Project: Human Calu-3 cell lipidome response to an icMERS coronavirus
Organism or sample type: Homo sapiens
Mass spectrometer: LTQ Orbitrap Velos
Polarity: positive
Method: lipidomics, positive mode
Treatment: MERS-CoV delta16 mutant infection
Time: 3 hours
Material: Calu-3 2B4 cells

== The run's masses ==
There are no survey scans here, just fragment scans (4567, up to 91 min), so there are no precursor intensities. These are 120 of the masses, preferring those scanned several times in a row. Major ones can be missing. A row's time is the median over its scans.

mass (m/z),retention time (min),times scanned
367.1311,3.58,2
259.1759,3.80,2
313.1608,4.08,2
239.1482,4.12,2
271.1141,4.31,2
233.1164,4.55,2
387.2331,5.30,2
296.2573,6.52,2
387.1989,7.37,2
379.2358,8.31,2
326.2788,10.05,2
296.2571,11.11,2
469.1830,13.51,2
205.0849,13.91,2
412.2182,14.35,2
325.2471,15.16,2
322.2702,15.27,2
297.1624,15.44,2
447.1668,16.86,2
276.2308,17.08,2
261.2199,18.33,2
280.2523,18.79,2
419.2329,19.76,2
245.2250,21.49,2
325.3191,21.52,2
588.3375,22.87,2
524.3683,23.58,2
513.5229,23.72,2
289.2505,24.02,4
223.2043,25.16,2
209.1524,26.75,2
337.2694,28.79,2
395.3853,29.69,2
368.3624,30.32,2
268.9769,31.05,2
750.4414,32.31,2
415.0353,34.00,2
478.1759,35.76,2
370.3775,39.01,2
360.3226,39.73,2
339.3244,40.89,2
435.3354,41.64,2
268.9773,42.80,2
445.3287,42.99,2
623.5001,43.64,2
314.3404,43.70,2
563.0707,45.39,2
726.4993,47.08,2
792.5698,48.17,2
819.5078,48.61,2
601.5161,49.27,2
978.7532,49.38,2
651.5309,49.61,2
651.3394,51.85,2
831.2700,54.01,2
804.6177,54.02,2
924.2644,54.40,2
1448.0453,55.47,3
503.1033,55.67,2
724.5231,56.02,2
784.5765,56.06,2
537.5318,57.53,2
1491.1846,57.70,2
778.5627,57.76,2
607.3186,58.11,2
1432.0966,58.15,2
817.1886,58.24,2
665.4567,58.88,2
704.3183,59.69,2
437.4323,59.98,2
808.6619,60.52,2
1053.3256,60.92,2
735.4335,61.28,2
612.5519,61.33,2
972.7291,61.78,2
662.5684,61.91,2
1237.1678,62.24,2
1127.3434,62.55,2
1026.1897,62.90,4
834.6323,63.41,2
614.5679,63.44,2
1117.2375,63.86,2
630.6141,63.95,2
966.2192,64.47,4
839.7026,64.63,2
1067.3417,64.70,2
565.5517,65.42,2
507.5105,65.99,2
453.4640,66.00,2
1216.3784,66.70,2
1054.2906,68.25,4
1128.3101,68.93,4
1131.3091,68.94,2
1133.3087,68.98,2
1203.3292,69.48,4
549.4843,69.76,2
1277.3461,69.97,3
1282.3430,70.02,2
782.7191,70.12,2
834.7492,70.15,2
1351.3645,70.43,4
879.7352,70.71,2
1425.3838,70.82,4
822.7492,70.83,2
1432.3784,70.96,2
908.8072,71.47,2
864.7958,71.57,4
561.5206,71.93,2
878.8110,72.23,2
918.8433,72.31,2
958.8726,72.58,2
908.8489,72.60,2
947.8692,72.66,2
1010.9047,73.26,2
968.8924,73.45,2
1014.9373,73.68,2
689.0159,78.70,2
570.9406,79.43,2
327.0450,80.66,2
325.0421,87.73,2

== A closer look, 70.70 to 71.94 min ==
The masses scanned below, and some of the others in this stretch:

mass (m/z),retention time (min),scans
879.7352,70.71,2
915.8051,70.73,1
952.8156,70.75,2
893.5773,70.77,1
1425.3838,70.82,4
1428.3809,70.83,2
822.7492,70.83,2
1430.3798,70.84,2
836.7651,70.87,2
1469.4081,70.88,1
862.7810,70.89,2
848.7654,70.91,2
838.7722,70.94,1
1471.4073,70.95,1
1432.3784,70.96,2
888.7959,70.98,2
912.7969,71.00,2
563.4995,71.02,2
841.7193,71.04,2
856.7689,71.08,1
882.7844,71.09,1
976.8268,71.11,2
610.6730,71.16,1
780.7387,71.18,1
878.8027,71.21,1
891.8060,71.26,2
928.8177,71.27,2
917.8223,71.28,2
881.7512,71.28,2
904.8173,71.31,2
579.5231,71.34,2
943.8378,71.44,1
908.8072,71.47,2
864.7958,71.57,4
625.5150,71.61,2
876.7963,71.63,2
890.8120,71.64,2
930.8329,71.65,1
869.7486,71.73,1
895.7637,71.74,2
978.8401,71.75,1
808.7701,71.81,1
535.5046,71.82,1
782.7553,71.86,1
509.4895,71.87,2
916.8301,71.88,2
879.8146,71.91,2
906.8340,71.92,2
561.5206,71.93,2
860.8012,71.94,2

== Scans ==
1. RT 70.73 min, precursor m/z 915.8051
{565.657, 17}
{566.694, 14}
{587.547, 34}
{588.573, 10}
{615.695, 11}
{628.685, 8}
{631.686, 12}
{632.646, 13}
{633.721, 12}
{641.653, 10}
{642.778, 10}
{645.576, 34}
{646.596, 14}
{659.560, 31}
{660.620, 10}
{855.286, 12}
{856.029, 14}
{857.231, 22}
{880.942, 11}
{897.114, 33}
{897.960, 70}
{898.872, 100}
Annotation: Ion formula probably C57H107N2O6+. This ion alone may not settle the call.

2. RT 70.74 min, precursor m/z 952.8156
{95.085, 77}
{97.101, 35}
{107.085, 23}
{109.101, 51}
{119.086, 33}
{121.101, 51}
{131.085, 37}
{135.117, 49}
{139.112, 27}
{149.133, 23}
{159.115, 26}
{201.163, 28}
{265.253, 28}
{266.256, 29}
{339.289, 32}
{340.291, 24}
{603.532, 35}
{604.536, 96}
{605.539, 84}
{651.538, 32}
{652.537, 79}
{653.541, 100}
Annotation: Composition C61H108NO6+; not identified further. Class: Glycerolipids. The selected precursor is its M+2 isotope peak.

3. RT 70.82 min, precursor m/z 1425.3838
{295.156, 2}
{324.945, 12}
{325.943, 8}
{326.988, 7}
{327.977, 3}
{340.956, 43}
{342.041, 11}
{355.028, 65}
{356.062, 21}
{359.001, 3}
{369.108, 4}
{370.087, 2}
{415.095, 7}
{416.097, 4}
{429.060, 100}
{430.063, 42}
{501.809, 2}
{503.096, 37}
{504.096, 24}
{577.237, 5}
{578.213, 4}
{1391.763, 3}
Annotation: Likely siloxane background ion. This scan alone may not settle the call.

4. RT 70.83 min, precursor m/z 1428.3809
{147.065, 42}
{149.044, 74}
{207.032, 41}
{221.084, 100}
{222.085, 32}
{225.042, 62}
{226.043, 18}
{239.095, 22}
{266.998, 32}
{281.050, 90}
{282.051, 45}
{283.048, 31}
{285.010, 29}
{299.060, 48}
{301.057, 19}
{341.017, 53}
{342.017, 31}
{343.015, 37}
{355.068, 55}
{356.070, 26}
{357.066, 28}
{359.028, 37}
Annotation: By mass alone: 149.044 C5H9O5+, 147.065 C6H11O4+.

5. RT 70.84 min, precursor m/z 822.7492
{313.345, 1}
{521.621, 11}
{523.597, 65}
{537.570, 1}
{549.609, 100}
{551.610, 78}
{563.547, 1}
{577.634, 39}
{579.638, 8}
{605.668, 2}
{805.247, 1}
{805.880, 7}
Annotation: Ion formula probably C51H100NO6+.

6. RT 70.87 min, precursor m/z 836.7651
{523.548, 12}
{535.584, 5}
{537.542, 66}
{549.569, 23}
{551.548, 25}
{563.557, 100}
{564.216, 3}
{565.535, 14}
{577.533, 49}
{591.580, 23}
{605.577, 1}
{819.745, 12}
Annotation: Ion formula probably C52H102NO6+. This scan alone may not settle the call.

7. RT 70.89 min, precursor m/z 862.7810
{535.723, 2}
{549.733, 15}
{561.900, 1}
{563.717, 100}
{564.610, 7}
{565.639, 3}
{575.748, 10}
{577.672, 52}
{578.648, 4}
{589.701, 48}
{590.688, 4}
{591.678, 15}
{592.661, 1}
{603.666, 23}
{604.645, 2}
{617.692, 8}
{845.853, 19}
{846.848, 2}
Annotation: Ion formula probably C54H104NO6+.

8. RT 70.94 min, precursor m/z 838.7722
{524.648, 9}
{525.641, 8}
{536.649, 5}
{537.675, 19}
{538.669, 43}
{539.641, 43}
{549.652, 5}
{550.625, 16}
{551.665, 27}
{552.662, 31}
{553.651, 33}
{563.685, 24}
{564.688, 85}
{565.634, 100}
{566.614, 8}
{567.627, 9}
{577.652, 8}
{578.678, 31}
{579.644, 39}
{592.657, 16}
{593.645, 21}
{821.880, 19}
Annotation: Composition C52H102NO6+; not identified further. The selected precursor is its M+2 isotope peak.

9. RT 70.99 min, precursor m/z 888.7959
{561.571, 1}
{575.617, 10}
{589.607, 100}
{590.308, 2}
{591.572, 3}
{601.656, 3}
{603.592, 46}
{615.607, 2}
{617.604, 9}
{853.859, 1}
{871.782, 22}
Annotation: Ion formula probably C56H106NO6+. This scan alone may not settle the call.

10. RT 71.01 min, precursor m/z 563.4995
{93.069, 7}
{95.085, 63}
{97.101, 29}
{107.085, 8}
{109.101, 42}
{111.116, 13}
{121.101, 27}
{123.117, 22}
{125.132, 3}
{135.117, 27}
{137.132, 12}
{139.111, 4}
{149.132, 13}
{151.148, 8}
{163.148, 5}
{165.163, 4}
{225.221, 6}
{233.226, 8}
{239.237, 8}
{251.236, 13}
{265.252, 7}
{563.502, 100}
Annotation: Ion formula probably C36H67O4+.
Assigned peaks:
93.069 C7H9+
95.085 C7H11+
97.101 C7H13+
107.085 C8H11+
109.101 C8H13+
111.116 C8H15+
121.101 C9H13+
123.117 C9H15+
125.132 C9H17+
135.117 C10H15+
137.132 C10H17+
139.111 C9H15O+
149.132 C11H17+
151.148 C11H19+
163.148 C12H19+
165.163 C12H21+
225.221 C15H29O+
233.226 C17H29+
239.237 C16H31O+
251.236 C17H31O+
265.252 C18H33O+
563.502 C36H67O4+ precursor

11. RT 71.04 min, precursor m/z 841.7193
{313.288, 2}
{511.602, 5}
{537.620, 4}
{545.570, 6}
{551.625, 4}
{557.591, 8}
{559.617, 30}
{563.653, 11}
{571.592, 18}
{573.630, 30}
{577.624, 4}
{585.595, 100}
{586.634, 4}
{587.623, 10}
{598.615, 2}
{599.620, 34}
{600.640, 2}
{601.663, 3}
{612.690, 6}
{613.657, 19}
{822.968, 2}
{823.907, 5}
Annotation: Likely formula C52H98O6 ([M+Na]+, ion C52H98NaO6+). Class: Glycerolipids. This scan alone may not settle the call.
Assigned peaks:
559.617 C40H79+
573.630 C41H81+

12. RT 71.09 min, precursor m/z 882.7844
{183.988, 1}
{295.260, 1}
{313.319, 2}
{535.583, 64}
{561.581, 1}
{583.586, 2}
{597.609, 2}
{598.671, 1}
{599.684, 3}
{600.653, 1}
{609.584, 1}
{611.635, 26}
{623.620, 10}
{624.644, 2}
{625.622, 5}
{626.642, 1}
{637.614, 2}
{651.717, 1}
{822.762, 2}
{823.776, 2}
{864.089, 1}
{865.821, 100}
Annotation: Ion formula probably C57H104NO5+. This scan alone may not settle the call.

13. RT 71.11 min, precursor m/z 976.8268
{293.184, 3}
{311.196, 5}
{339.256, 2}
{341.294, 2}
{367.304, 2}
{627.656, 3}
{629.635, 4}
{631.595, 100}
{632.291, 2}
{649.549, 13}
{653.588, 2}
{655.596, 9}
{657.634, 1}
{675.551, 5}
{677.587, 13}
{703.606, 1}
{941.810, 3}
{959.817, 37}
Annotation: Ion formula probably C63H110NO6+. This scan alone may not settle the call.

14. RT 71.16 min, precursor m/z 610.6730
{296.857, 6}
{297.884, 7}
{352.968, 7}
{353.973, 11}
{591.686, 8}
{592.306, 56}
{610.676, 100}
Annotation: Likely inorganic or metal-containing ion.

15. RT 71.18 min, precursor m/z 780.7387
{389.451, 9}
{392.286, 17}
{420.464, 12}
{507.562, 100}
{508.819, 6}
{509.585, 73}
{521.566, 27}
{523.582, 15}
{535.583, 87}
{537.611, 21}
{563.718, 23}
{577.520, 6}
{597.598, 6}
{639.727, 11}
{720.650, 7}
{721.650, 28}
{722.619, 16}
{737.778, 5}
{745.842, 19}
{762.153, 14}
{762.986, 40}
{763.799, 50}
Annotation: Ion formula probably C49H98NO5+.

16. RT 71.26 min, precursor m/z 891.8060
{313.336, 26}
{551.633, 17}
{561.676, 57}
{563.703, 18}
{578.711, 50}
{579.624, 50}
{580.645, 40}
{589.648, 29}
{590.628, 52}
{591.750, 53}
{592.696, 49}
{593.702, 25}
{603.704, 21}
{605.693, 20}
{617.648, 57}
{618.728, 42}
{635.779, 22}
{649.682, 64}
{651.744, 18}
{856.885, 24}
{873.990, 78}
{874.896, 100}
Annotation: Ion formula probably C55H107N2O6+. This ion alone may not settle the call.

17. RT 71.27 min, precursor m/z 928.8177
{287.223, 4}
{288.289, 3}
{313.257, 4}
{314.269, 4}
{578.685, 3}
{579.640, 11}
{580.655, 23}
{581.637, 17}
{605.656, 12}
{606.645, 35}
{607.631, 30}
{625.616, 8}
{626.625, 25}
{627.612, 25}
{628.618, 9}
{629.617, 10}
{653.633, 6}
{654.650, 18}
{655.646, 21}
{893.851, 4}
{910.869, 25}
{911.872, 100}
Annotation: Composition C59H108NO6+; not identified further. The selected precursor is its M+2 isotope peak.

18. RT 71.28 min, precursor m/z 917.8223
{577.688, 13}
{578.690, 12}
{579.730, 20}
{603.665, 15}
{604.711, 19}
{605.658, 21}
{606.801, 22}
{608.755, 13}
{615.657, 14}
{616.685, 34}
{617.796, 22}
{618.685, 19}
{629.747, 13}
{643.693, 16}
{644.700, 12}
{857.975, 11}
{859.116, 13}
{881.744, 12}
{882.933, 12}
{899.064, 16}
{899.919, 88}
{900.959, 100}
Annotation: Ion formula probably C57H109N2O6+. This scan alone may not settle the call.

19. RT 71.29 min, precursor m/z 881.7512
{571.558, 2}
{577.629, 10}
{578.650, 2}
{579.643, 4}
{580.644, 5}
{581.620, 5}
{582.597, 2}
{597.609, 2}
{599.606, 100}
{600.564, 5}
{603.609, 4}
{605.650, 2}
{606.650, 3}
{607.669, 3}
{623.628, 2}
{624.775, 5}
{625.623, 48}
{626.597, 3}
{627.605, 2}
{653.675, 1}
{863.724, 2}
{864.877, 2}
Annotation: Composition C55H102NaO6+; not identified further. This scan alone may not settle the call.

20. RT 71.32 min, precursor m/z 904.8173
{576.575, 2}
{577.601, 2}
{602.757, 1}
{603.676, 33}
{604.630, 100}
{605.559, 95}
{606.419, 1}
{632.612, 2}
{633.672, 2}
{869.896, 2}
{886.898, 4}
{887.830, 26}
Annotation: Ion formula probably C57H108NO6+. The selected precursor is its M+2 isotope peak.

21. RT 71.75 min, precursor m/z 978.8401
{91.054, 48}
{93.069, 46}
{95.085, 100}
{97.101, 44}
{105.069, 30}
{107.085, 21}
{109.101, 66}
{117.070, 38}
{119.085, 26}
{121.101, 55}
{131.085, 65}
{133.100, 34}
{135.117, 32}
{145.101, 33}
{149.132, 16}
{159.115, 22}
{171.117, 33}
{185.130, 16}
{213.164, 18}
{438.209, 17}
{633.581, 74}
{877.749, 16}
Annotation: Ion formula probably C63H112NO6+.
Assigned peaks:
91.054 C7H7+
93.069 C7H9+
95.085 C7H11+
97.101 C7H13+
105.069 C8H9+
107.085 C8H11+
109.101 C8H13+
117.070 C9H9+
119.085 C9H11+
121.101 C9H13+
131.085 C10H11+
133.100 C10H13+
135.117 C10H15+
145.101 C11H13+
149.132 C11H17+
171.117 C13H15+
213.164 C16H21+
633.581 C41H77O4+
877.749 C57H99NO5+•

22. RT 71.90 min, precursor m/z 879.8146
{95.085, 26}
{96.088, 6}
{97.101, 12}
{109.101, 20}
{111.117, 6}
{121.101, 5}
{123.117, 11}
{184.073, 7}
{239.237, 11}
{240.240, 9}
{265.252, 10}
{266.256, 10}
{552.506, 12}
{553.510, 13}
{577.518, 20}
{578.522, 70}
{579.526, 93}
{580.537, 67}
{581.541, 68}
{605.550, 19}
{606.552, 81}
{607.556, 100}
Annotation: Ion formula probably C55H108NO6+. The selected precursor is its M+1 isotope peak.

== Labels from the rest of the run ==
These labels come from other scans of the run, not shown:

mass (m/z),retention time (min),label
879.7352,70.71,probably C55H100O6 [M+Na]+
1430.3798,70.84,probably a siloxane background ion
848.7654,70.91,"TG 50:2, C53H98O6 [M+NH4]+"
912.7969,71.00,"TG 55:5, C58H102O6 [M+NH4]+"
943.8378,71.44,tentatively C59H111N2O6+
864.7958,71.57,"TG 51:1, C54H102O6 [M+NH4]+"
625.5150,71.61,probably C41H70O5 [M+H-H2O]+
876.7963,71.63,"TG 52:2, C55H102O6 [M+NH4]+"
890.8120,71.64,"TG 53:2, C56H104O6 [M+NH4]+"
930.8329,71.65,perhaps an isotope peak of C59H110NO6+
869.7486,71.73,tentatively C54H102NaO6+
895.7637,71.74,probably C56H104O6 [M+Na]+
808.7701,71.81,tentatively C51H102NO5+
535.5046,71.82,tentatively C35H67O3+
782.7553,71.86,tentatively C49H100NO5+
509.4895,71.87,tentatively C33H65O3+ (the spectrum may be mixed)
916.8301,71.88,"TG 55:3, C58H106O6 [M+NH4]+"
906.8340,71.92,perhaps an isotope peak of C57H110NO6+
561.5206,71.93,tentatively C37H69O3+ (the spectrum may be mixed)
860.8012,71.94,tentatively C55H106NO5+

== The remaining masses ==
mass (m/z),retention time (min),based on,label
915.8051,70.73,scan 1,tentatively C57H107N2O6+
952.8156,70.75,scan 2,perhaps an isotope peak of C61H108NO6+
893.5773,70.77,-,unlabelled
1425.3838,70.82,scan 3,probably a siloxane background ion
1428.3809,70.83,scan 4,unlabelled
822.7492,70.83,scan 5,tentatively C51H100NO6+
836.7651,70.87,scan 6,tentatively C52H102NO6+
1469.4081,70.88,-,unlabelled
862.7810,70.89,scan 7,tentatively C54H104NO6+
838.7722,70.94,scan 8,perhaps an isotope peak of C52H102NO6+
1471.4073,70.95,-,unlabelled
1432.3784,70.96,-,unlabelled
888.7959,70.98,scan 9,tentatively C56H106NO6+
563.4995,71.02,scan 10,tentatively C36H67O4+
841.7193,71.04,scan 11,probably C52H98O6 [M+Na]+
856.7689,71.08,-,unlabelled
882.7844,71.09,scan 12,tentatively C57H104NO5+
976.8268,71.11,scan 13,tentatively C63H110NO6+
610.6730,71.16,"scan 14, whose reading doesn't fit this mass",unlabelled
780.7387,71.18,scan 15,tentatively C49H98NO5+
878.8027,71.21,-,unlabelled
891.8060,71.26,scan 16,tentatively C55H107N2O6+
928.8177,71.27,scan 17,perhaps an isotope peak of C59H108NO6+
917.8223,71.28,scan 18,tentatively C57H109N2O6+
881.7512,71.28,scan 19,probably C55H102NaO6+
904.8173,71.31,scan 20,perhaps an isotope peak of C57H108NO6+
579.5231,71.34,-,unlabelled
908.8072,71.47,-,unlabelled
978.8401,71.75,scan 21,tentatively C63H112NO6+
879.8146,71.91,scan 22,perhaps an isotope peak of C55H108NO6+